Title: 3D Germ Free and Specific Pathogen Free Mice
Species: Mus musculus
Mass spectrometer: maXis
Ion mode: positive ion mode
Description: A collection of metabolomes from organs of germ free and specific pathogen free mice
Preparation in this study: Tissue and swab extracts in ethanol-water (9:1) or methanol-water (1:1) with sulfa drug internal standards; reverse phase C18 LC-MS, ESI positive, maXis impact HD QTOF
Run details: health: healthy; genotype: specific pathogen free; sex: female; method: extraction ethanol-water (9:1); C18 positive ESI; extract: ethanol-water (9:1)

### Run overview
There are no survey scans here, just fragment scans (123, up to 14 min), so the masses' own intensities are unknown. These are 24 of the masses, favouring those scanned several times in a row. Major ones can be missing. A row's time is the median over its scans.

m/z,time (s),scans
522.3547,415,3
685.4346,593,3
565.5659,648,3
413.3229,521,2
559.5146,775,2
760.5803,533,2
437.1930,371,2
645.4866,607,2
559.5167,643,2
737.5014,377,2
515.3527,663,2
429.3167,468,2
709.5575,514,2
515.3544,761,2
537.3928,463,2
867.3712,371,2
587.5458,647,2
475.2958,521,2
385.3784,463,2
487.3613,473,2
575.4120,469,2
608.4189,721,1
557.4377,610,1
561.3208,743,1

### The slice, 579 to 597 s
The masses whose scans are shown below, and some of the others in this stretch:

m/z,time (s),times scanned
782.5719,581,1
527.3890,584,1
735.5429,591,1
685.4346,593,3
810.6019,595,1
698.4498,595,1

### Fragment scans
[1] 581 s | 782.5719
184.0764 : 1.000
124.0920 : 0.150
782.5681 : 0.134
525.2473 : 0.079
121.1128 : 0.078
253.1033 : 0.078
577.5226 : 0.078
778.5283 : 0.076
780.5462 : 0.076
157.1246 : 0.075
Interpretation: Ion formula probably C44H81NO8P+. Class: Glycerophospholipids.
Peak formulas, by exact mass:
  m/z 782.5681 C44H81NO8P+ (precursor)
  m/z 184.0764 C12H10NO+

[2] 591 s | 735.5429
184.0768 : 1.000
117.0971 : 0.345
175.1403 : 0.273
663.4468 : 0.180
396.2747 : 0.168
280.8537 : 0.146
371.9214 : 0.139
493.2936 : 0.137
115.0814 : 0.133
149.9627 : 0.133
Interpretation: Tentatively the lipid SM 37:5;O3 (C42H77N2O7P, [M+H-H2O]+).

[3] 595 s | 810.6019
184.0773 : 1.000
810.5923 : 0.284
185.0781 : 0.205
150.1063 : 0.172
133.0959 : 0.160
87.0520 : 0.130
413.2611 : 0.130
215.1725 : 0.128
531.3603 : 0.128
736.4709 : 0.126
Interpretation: Ion formula probably C46H85NO8P+.

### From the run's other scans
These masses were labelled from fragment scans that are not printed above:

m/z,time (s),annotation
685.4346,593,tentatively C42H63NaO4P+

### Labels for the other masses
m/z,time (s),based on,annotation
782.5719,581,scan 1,tentatively C44H81NO8P+
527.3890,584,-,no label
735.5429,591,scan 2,"tentatively SM 37:5;O3, C42H77N2O7P [M+H-H2O]+"
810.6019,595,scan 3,tentatively C46H85NO8P+
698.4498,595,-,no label